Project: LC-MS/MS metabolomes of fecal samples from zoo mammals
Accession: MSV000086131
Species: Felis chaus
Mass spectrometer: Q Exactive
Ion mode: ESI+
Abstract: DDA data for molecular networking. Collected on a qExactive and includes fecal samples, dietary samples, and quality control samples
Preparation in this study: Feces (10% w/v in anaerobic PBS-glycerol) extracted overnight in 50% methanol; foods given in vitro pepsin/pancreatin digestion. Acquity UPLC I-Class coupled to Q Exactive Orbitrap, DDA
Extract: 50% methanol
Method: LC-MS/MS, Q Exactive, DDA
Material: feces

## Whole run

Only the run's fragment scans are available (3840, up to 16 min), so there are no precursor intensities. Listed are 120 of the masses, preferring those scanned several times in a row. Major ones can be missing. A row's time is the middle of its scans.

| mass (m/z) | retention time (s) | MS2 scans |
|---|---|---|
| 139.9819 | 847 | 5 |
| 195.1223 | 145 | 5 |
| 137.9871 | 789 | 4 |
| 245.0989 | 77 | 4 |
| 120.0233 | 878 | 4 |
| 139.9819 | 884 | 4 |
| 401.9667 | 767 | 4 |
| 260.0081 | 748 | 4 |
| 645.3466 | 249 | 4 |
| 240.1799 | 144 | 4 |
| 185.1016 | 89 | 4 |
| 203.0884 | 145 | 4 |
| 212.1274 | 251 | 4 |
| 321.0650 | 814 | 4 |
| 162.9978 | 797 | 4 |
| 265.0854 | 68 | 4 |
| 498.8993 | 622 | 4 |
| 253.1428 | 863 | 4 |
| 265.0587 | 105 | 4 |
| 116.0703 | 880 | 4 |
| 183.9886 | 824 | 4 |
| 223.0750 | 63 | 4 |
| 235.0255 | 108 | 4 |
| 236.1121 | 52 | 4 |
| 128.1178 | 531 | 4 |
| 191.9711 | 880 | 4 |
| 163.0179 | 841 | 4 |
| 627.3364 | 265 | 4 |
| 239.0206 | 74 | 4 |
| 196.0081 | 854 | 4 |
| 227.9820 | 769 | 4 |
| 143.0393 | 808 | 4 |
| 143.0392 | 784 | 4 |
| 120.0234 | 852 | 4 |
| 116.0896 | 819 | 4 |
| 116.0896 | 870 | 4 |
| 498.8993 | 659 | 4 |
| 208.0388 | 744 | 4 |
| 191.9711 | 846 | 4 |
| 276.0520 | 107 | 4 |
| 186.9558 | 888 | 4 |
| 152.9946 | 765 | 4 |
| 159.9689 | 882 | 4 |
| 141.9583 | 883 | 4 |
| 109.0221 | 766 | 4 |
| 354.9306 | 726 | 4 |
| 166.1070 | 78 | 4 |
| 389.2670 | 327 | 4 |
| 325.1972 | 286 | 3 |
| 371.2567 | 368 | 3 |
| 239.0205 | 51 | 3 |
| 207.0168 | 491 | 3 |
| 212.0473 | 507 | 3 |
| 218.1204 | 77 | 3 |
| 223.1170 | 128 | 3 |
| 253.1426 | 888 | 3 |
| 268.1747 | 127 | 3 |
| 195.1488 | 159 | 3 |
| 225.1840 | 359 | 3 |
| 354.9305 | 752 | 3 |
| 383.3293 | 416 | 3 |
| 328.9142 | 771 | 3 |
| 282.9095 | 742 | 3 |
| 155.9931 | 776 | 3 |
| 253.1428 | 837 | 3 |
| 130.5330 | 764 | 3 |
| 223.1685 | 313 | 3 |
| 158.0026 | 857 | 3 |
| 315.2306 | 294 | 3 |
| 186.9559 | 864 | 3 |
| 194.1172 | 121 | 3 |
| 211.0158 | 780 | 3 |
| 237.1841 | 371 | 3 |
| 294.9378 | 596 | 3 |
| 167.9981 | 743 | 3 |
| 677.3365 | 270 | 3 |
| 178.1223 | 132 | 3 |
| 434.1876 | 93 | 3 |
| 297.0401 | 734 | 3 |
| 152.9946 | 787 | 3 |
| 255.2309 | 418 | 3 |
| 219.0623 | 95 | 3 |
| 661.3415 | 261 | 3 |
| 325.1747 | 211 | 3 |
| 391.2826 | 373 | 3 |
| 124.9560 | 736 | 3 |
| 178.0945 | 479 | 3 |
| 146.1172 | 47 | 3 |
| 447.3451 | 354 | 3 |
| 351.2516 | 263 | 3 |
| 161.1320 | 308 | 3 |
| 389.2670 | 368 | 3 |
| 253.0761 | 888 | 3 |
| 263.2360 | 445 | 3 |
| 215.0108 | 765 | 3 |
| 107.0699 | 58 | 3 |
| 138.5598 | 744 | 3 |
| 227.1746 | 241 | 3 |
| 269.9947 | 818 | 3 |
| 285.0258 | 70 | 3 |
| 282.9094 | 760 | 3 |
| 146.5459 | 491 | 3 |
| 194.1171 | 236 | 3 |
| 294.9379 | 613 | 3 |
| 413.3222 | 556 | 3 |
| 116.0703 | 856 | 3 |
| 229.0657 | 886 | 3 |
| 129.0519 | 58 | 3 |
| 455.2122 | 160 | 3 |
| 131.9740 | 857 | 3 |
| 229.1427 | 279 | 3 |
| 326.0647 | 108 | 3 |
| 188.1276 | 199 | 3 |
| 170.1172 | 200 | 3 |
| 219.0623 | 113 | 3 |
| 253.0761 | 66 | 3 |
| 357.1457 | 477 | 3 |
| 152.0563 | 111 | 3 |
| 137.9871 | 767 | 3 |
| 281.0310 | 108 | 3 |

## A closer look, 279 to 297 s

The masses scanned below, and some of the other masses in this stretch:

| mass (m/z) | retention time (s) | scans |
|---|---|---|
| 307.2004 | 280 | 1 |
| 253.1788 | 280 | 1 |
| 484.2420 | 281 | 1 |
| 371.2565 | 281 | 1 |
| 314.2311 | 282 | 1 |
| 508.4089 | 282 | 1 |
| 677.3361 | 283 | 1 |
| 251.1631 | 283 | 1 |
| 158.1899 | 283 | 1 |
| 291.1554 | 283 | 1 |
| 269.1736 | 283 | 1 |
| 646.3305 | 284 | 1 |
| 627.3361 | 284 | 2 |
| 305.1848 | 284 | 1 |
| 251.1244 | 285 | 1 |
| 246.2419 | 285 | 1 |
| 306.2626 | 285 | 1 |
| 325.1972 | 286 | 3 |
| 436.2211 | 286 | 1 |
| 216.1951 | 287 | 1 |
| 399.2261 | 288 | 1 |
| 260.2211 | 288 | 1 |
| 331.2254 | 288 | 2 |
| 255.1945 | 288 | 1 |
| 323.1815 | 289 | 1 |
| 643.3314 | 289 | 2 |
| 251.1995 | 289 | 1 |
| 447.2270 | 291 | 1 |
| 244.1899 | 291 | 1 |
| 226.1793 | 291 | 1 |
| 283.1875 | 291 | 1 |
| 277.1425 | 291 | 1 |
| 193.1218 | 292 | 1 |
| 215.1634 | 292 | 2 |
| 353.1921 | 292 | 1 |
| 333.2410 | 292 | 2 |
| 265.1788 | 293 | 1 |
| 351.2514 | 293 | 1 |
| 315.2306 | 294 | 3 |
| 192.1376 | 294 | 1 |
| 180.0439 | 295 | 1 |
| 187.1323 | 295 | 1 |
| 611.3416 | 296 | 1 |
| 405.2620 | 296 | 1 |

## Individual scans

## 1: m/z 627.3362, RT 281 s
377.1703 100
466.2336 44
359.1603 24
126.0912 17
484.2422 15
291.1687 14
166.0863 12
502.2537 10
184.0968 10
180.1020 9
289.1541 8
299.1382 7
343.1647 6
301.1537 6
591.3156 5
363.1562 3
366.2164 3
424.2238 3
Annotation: Likely formula C33H46N4O8 ([M+H]+, ion C33H47N4O8+). Likely class: Tetrapyrroles and derivatives.
Peak assignments:
- 126.0912: C7H12NO+
- 166.0863: C9H12NO2+
- 180.1020: C10H14NO2+
- 184.0968: C9H14NO3+
- 289.1541: C16H21N2O3+
- 299.1382: C17H19N2O3+
- 301.1537: C17H21N2O3+
- 343.1647: C19H23N2O4+
- 359.1603: C19H23N2O5+
- 377.1703: C19H25N2O6+
- 466.2336: C26H32N3O5+
- 502.2537: C26H36N3O7+

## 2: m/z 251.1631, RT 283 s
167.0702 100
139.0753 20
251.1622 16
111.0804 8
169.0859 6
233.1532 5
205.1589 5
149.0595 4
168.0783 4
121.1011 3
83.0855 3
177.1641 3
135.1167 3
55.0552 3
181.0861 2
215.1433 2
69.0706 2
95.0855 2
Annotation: Ion formula C15H23O3+; adduct and structure open.
Peak assignments:
- 111.0804: C7H11O+
- 139.0753: C8H11O2+
- 167.0702: C9H11O3+
- 169.0859: C9H13O3+
- 205.1589: C14H21O+
- 233.1532: C15H21O2+
- 251.1622: C15H23O3+ precursor

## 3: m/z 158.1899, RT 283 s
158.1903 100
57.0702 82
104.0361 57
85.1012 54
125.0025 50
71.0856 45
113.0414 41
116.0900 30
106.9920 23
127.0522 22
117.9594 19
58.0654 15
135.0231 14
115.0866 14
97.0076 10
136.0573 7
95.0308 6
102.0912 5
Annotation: Ion formula C10H24N+; adduct and structure open.

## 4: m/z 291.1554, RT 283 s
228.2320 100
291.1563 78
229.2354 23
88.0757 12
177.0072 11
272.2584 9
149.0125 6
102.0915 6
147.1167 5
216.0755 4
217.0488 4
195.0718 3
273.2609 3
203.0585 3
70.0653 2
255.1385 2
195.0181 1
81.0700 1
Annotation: Ion formula C15H24NaO4+; adduct and structure open. Another ion of the same compound would help confirm this.

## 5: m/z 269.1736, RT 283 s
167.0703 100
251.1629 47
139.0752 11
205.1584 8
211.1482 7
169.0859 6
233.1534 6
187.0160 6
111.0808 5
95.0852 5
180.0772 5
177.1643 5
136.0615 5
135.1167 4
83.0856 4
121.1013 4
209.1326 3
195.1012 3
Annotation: Likely formula C15H24O4 ([M+H]+, ion C15H25O4+).
Peak assignments:
- 95.0852: C7H11+
- 111.0808: C7H11O+
- 139.0752: C8H11O2+
- 167.0703: C9H11O3+
- 169.0859: C9H13O3+
- 177.1643: C13H21+
- 205.1584: C14H21O+
- 233.1534: C15H21O2+

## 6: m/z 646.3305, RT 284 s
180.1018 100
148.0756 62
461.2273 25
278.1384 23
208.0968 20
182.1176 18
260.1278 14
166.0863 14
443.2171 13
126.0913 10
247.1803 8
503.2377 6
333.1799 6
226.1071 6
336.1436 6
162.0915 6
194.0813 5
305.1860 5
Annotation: Fragments with one fitting formula: 166.0863 C9H12NO2+, 126.0913 C7H12NO+. Ranked ion formulas (unconfirmed): C33H48N3O10+, score 0.18.

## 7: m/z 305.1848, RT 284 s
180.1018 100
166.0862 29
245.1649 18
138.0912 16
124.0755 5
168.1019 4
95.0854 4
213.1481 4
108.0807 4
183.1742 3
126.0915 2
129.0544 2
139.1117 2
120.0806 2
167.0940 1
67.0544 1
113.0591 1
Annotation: Ion formula C17H25N2O3+; adduct and structure open.
Peak assignments:
- 95.0854: C7H11+
- 124.0755: C7H10NO+
- 138.0912: C8H12NO+
- 166.0862: C9H12NO2+
- 168.1019: C9H14NO2+
- 180.1018: C10H14NO2+
- 213.1481: C12H21O3+
- 245.1649: C15H21N2O+

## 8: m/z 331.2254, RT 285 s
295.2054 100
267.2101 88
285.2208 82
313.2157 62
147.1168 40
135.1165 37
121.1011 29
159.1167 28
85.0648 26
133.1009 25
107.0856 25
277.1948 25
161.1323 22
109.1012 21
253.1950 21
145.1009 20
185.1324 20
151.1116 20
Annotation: Likely formula C21H30O3 ([M+H]+, ion C21H31O3+).
Peak assignments:
- 85.0648: C5H9O+
- 107.0856: C8H11+
- 109.1012: C8H13+
- 121.1011: C9H13+
- 133.1009: C10H13+
- 135.1165: C10H15+
- 145.1009: C11H13+
- 147.1168: C11H15+
- 151.1116: C10H15O+
- 159.1167: C12H15+
- 161.1323: C12H17+
- 185.1324: C14H17+
- 253.1950: C19H25+
- 267.2101: C20H27+
- 277.1948: C21H25+
- 285.2208: C20H29O+
- 295.2054: C21H27O+
- 313.2157: C21H29O2+

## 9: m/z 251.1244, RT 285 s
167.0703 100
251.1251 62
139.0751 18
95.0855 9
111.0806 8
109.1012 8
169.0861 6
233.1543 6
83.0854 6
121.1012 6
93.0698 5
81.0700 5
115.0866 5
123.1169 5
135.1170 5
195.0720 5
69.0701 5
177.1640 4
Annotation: Best ion formula, uncertain: C12H20NaO4+.
Peak assignments:
- 69.0701: C5H9+
- 81.0700: C6H9+
- 83.0854: C6H11+
- 93.0698: C7H9+
- 95.0855: C7H11+
- 109.1012: C8H13+
- 111.0806: C7H11O+
- 121.1012: C9H13+
- 123.1169: C9H15+
- 135.1170: C10H15+
- 139.0751: C8H11O2+
- 167.0703: C9H11O3+
- 169.0861: C9H13O3+
- 251.1251: C12H20NaO4+ precursor

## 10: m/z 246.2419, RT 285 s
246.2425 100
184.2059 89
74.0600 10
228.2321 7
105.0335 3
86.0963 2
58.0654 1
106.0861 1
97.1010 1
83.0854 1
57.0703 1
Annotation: Likely formula C14H31NO2 ([M+H]+, ion C14H32NO2+).
Peak assignments:
- 74.0600: C3H8NO+
- 184.2059: C12H26N+
- 228.2321: C14H30NO+
- 246.2425: C14H32NO2+ precursor

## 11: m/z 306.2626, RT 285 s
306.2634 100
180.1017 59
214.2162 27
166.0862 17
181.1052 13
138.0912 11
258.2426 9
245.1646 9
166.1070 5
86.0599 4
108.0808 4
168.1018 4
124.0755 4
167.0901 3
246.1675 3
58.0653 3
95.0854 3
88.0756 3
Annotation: Best ion formula, uncertain: C16H36NO4+. A better scan would help confirm this.

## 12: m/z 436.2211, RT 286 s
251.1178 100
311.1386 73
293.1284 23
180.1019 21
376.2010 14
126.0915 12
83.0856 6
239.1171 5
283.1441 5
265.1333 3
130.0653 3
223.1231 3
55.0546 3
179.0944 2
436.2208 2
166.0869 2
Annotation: Best formula C25H29N3O4 as [M+H]+; not identified further.
Peak assignments:
- 83.0856: C6H11+
- 126.0915: C7H12NO+
- 180.1019: C10H14NO2+
- 239.1171: C15H15N2O+
- 251.1178: C16H15N2O+
- 283.1441: C17H19N2O2+
- 293.1284: C18H17N2O2+
- 311.1386: C18H19N2O3+
- 376.2010: C23H26N3O2+
- 436.2208: C25H30N3O4+ precursor

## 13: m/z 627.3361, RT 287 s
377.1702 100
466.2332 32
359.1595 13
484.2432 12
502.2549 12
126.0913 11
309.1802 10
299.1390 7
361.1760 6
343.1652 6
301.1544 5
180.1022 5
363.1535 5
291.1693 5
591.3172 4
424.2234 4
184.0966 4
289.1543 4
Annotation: Likely formula C33H46N4O8 ([M+H]+, ion C33H47N4O8+). Likely class: Tetrapyrroles and derivatives.
Peak assignments:
- 126.0913: C7H12NO+
- 180.1022: C10H14NO2+
- 291.1693: C16H23N2O3+
- 299.1390: C17H19N2O3+
- 301.1544: C17H21N2O3+
- 309.1802: C16H25N2O4+
- 343.1652: C19H23N2O4+
- 359.1595: C19H23N2O5+
- 361.1760: C19H25N2O5+
- 377.1702: C19H25N2O6+
- 424.2234: C24H30N3O4+
- 466.2332: C26H32N3O5+
- 484.2432: C26H34N3O6+
- 502.2549: C26H36N3O7+
- 591.3172: C33H43N4O6+

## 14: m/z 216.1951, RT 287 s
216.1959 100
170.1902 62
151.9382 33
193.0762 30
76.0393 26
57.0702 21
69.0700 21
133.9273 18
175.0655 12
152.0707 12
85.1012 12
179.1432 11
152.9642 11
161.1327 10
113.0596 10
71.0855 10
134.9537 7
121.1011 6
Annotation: Likely formula C12H25NO2 ([M+H]+, ion C12H26NO2+). Likely class: Carboxylic acids and derivatives.
Peak assignments:
- 57.0702: C4H9+
- 69.0700: C5H9+
- 71.0855: C5H11+
- 76.0393: C2H6NO2+
- 85.1012: C6H13+
- 113.0596: C6H9O2+
- 121.1011: C9H13+
- 170.1902: C11H24N+
- 216.1959: C12H26NO2+ precursor

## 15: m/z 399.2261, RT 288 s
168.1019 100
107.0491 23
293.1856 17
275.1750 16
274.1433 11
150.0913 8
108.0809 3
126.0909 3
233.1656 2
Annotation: Likely formula C23H30N2O4 ([M+H]+, ion C23H31N2O4+).
Peak assignments:
- 107.0491: C7H7O+
- 150.0913: C9H12NO+
- 168.1019: C9H14NO2+
- 274.1433: C16H20NO3+
- 275.1750: C16H23N2O2+
- 293.1856: C16H25N2O3+

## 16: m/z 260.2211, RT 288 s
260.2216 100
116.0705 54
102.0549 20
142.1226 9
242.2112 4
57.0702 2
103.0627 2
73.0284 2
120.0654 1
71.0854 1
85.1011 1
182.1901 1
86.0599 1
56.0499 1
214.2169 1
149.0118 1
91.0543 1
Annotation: Likely formula C14H29NO3 ([M+H]+, ion C14H30NO3+).
Peak assignments:
- 102.0549: C4H8NO2+
- 116.0705: C5H10NO2+
- 142.1226: C8H16NO+
- 242.2112: C14H28NO2+
- 260.2216: C14H30NO3+ precursor

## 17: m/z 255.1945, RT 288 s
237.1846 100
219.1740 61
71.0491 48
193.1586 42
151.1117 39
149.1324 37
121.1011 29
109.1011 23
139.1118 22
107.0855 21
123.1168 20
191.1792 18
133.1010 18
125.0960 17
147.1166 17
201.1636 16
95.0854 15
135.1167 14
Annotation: Ion formula C15H27O3+; adduct and structure open.
Peak assignments:
- 71.0491: C4H7O+
- 95.0854: C7H11+
- 107.0855: C8H11+
- 109.1011: C8H13+
- 121.1011: C9H13+
- 123.1168: C9H15+
- 125.0960: C8H13O+
- 133.1010: C10H13+
- 135.1167: C10H15+
- 139.1118: C9H15O+
- 149.1324: C11H17+
- 151.1117: C10H15O+
- 191.1792: C14H23+
- 193.1586: C13H21O+
- 201.1636: C15H21+
- 219.1740: C15H23O+
- 237.1846: C15H25O2+

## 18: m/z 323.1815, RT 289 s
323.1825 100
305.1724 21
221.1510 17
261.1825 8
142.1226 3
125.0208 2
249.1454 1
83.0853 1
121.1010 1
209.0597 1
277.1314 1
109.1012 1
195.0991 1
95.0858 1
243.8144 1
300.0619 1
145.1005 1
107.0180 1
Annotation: Likely formula C16H28O5 ([M+Na]+, ion C16H28NaO5+).
Peak assignments:
- 83.0853: C6H11+
- 121.1010: C9H13+
- 125.0208: C4H6NaO3+
- 221.1510: C12H22NaO2+
- 249.1454: C13H22NaO3+
- 261.1825: C15H26NaO2+
- 305.1724: C16H26NaO4+
- 323.1825: C16H28NaO5+ precursor

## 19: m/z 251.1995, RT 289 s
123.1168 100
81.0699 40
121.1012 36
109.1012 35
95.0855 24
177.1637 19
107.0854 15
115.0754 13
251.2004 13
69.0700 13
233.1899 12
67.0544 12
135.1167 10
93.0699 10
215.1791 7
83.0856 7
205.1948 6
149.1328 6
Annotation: Ion formula C16H27O2+; adduct and structure open. Likely class: Fatty Acyls.
Peak assignments:
- 67.0544: C5H7+
- 69.0700: C5H9+
- 81.0699: C6H9+
- 83.0856: C6H11+
- 93.0699: C7H9+
- 95.0855: C7H11+
- 107.0854: C8H11+
- 109.1012: C8H13+
- 115.0754: C6H11O2+
- 121.1012: C9H13+
- 123.1168: C9H15+
- 135.1167: C10H15+
- 149.1328: C11H17+
- 177.1637: C13H21+
- 205.1948: C15H25+
- 215.1791: C16H23+
- 233.1899: C16H25O+
- 251.2004: C16H27O2+ precursor

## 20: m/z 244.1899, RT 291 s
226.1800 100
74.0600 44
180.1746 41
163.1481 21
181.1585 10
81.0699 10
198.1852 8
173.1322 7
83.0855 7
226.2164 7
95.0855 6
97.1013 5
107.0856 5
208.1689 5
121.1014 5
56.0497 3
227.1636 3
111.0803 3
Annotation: Likely formula C13H25NO3 ([M+H]+, ion C13H26NO3+). Likely class: Fatty Acyls.
Chance of each structure for C13H25NO3 [M+H]+:
- 13-amino-13-oxotridecanoic acid, NC(=O)CCCCCCCCCCCC(=O)O (in silico), p=21%
- not listed, p=79%
Peak assignments:
- 74.0600: C3H8NO+
- 81.0699: C6H9+
- 83.0855: C6H11+
- 95.0855: C7H11+
- 97.1013: C7H13+
- 107.0856: C8H11+
- 121.1014: C9H13+
- 163.1481: C12H19+
- 173.1322: C13H17+
- 180.1746: C12H22N+
- 181.1585: C12H21O+
- 198.1852: C12H24NO+
- 208.1689: C13H22NO+
- 226.1800: C13H24NO2+

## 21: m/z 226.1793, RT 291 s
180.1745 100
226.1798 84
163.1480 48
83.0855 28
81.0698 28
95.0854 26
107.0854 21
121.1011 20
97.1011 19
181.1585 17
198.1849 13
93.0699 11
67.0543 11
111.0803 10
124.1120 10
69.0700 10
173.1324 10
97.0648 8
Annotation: Appears at about the same time as scan 20, and together they fit one molecule, C13H25NO3, as [M+H]+ there and [M+H-H2O]+ here. The ion is then C13H24NO2+.
Peak assignments:
- 67.0543: C5H7+
- 69.0700: C5H9+
- 81.0698: C6H9+
- 83.0855: C6H11+
- 93.0699: C7H9+
- 95.0854: C7H11+
- 97.0648: C6H9O+
- 97.1011: C7H13+
- 107.0854: C8H11+
- 111.0803: C7H11O+
- 121.1011: C9H13+
- 124.1120: C8H14N+
- 163.1480: C12H19+
- 173.1324: C13H17+
- 180.1745: C12H22N+
- 181.1585: C12H21O+
- 198.1849: C12H24NO+
- 226.1798: C13H24NO2+ precursor

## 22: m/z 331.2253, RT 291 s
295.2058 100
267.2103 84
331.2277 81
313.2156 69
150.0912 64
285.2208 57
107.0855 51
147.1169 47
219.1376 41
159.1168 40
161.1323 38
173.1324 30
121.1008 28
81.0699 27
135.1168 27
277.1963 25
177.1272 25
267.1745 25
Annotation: Best ion formula, uncertain: C21H31O3+. A better scan would help confirm this.
Peak assignments:
- 81.0699: C6H9+
- 107.0855: C8H11+
- 121.1008: C9H13+
- 135.1168: C10H15+
- 147.1169: C11H15+
- 159.1168: C12H15+
- 161.1323: C12H17+
- 173.1324: C13H17+
- 177.1272: C12H17O+
- 219.1376: C14H19O2+
- 267.1745: C19H23O+
- 267.2103: C20H27+
- 285.2208: C20H29O+
- 295.2058: C21H27O+
- 313.2156: C21H29O2+
- 331.2277: C21H31O3+ precursor

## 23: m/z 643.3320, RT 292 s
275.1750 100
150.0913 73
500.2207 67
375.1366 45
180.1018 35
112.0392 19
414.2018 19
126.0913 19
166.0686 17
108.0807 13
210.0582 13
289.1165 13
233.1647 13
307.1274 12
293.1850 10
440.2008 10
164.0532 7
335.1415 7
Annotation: Best ion formula, uncertain: C33H47N4O9+. Another ion of the same compound would help confirm this.
Peak assignments:
- 108.0807: C7H10N+
- 112.0392: C5H6NO2+
- 126.0913: C7H12NO+
- 150.0913: C9H12NO+
- 180.1018: C10H14NO2+
- 233.1647: C14H21N2O+
- 275.1750: C16H23N2O2+
- 289.1165: C12H19NO7+•
- 293.1850: C16H25N2O3+
- 414.2018: C22H28N3O5+
- 500.2207: C31H32O6+•

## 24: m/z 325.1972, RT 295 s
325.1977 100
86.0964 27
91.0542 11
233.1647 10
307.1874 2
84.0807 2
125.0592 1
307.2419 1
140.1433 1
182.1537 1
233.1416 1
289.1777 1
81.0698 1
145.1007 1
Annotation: Fragments with one fitting formula: 91.0542 C7H7+, 86.0964 C5H12N+, 84.0807 C5H10N+. Commonly read as 91.0542 (benzyl or tropylium), 86.0964 (leucine or isoleucine immonium), though other structures fit.

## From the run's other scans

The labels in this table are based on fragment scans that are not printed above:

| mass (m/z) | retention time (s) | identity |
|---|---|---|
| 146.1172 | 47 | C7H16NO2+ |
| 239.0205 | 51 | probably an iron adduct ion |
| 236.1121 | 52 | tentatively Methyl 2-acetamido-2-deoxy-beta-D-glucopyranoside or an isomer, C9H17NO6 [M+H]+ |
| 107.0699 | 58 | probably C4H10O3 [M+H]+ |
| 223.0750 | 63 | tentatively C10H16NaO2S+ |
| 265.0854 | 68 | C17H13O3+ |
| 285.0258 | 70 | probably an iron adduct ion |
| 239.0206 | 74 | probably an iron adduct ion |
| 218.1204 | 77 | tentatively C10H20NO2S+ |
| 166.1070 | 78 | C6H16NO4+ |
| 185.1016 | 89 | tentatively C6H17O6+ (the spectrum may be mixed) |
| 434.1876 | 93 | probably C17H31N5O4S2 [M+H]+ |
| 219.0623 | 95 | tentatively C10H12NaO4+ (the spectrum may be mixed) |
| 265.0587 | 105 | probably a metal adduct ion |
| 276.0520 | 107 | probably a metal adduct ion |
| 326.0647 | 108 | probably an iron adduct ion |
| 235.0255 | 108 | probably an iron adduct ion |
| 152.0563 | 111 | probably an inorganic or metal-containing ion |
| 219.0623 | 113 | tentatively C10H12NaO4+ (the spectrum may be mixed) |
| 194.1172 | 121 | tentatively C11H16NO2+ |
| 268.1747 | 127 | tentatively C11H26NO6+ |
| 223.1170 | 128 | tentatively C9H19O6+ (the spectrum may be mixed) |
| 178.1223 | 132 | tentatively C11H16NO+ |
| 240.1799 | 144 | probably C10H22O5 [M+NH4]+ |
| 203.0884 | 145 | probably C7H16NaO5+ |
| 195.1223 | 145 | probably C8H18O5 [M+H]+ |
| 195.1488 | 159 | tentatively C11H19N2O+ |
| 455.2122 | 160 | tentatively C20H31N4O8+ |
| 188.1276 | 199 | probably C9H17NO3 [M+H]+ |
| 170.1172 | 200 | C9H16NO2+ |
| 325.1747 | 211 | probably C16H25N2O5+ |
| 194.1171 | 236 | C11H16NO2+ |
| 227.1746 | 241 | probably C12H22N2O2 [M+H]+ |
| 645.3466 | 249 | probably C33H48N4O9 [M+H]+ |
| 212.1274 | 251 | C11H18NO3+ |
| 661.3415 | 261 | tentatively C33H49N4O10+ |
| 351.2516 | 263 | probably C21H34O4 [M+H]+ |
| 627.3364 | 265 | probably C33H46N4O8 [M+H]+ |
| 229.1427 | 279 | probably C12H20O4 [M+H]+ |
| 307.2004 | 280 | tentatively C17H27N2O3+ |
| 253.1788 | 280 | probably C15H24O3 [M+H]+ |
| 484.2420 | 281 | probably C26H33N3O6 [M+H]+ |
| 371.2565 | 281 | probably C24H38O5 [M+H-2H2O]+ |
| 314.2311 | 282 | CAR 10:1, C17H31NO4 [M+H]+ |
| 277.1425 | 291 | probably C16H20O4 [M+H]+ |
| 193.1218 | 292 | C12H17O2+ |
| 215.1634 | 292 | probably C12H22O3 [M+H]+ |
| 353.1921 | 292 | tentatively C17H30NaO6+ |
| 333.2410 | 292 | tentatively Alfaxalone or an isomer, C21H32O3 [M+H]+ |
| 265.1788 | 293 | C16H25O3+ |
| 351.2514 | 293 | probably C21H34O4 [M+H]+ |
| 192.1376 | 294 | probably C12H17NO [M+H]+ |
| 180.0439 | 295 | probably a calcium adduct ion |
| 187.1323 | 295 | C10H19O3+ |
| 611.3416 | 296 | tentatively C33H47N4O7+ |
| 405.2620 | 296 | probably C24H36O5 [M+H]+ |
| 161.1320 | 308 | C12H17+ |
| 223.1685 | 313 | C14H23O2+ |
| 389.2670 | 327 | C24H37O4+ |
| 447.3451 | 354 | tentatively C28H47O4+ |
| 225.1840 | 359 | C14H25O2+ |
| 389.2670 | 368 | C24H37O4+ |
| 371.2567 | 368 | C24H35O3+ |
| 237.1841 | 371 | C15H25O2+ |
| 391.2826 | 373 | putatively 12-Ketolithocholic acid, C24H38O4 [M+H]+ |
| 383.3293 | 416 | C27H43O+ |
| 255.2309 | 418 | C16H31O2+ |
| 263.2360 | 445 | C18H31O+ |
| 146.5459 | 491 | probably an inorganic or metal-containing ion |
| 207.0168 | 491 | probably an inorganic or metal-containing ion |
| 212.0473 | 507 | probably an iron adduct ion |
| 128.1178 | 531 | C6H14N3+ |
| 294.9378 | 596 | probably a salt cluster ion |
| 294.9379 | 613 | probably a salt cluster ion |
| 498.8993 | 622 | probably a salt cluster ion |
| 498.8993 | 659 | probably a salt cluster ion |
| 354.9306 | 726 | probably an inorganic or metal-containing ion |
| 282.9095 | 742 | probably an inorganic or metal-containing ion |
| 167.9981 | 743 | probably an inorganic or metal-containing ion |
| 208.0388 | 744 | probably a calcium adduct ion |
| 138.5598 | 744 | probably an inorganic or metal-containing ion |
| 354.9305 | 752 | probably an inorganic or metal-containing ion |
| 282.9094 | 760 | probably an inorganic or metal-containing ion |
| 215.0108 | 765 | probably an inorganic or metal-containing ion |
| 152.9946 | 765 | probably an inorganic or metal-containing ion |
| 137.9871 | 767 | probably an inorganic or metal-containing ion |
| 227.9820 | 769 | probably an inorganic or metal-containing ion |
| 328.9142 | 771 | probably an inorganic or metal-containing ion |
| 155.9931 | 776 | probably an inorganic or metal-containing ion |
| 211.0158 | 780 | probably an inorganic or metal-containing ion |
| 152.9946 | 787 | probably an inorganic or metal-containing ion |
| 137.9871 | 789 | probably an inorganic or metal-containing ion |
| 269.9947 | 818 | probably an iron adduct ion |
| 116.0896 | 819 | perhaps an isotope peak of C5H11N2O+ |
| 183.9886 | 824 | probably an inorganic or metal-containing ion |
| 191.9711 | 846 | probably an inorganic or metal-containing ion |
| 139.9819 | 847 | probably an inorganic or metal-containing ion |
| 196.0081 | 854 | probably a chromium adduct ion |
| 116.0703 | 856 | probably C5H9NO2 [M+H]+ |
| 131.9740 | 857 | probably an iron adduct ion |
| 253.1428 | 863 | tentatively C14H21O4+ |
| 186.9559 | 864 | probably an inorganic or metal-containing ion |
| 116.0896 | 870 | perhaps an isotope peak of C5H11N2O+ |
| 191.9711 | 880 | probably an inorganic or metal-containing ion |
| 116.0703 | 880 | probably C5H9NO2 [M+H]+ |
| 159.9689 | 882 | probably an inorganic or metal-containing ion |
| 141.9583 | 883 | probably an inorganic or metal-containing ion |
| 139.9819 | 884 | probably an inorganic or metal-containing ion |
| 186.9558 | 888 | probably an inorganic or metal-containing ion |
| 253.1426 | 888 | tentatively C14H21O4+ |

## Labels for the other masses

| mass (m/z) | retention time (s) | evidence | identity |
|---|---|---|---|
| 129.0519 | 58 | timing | probably [M+Na]+ of the molecule that gives 107.0699 (C4H10O3) |
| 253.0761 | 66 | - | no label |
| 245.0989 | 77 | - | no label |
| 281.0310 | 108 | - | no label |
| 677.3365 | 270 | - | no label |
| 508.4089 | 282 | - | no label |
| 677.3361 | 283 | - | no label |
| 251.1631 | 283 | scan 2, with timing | probably [M+H-H2O]+ of the molecule that gives 269.1736 (C15H24O4) |
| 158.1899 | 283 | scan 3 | probably C10H24N+ |
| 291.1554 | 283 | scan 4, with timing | probably [M+Na]+ of the molecule that gives 269.1736 (C15H24O4) |
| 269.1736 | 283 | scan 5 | probably C15H24O4 [M+H]+ |
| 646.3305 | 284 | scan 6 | no label |
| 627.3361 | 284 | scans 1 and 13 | probably C33H46N4O8 [M+H]+ |
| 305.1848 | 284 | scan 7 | C17H25N2O3+ |
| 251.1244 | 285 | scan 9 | tentatively C12H20NaO4+ |
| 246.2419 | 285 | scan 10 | probably C14H31NO2 [M+H]+ |
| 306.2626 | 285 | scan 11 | tentatively C16H36NO4+ |
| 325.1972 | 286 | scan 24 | no label |
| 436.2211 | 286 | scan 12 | probably C25H29N3O4 [M+H]+ |
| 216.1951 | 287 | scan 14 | probably C12H25NO2 [M+H]+ |
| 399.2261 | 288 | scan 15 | probably C23H30N2O4 [M+H]+ |
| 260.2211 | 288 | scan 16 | probably C14H29NO3 [M+H]+ |
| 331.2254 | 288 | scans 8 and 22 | probably C21H30O3 [M+H]+ |
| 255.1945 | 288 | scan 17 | C15H27O3+ |
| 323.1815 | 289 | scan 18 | probably C16H28O5 [M+Na]+ |
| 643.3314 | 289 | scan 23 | tentatively C33H47N4O9+ |
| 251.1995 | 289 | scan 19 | C16H27O2+ |
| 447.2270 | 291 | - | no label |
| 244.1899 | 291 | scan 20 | probably C13H25NO3 [M+H]+ |
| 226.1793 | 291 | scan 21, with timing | probably [M+H-H2O]+ of the molecule that gives 244.1899 (C13H25NO3) |
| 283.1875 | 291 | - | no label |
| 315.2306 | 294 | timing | probably [M+H-H2O]+ of the molecule that gives 333.2410 (tentatively Alfaxalone or an isomer) |
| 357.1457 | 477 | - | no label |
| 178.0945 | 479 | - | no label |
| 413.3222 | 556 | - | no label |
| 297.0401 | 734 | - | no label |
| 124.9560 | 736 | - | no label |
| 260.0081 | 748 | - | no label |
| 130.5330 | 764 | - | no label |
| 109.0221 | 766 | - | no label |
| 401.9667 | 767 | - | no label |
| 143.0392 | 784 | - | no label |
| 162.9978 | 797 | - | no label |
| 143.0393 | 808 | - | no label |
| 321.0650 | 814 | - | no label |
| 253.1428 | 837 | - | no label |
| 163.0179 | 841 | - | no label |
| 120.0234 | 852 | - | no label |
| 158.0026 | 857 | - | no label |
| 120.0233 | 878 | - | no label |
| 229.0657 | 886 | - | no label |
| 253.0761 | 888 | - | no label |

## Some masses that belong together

- At 58 s, 2 masses probably come from one molecule, C4H10O3: 107.0699 [M+H]+ and 129.0519 [M+Na]+.
- At 283 s, 3 masses probably come from one molecule, C15H24O4: 269.1736 [M+H]+, 291.1554 [M+Na]+ and 251.1631 [M+H-H2O]+.
- At 291 s, 2 masses probably come from one molecule, C13H25NO3: 244.1899 [M+H]+ and 226.1793 [M+H-H2O]+.
- At 292 s, 2 masses probably come from one molecule, tentatively Alfaxalone or an isomer (C21H32O3): 333.2410 [M+H]+ and 315.2306 [M+H-H2O]+.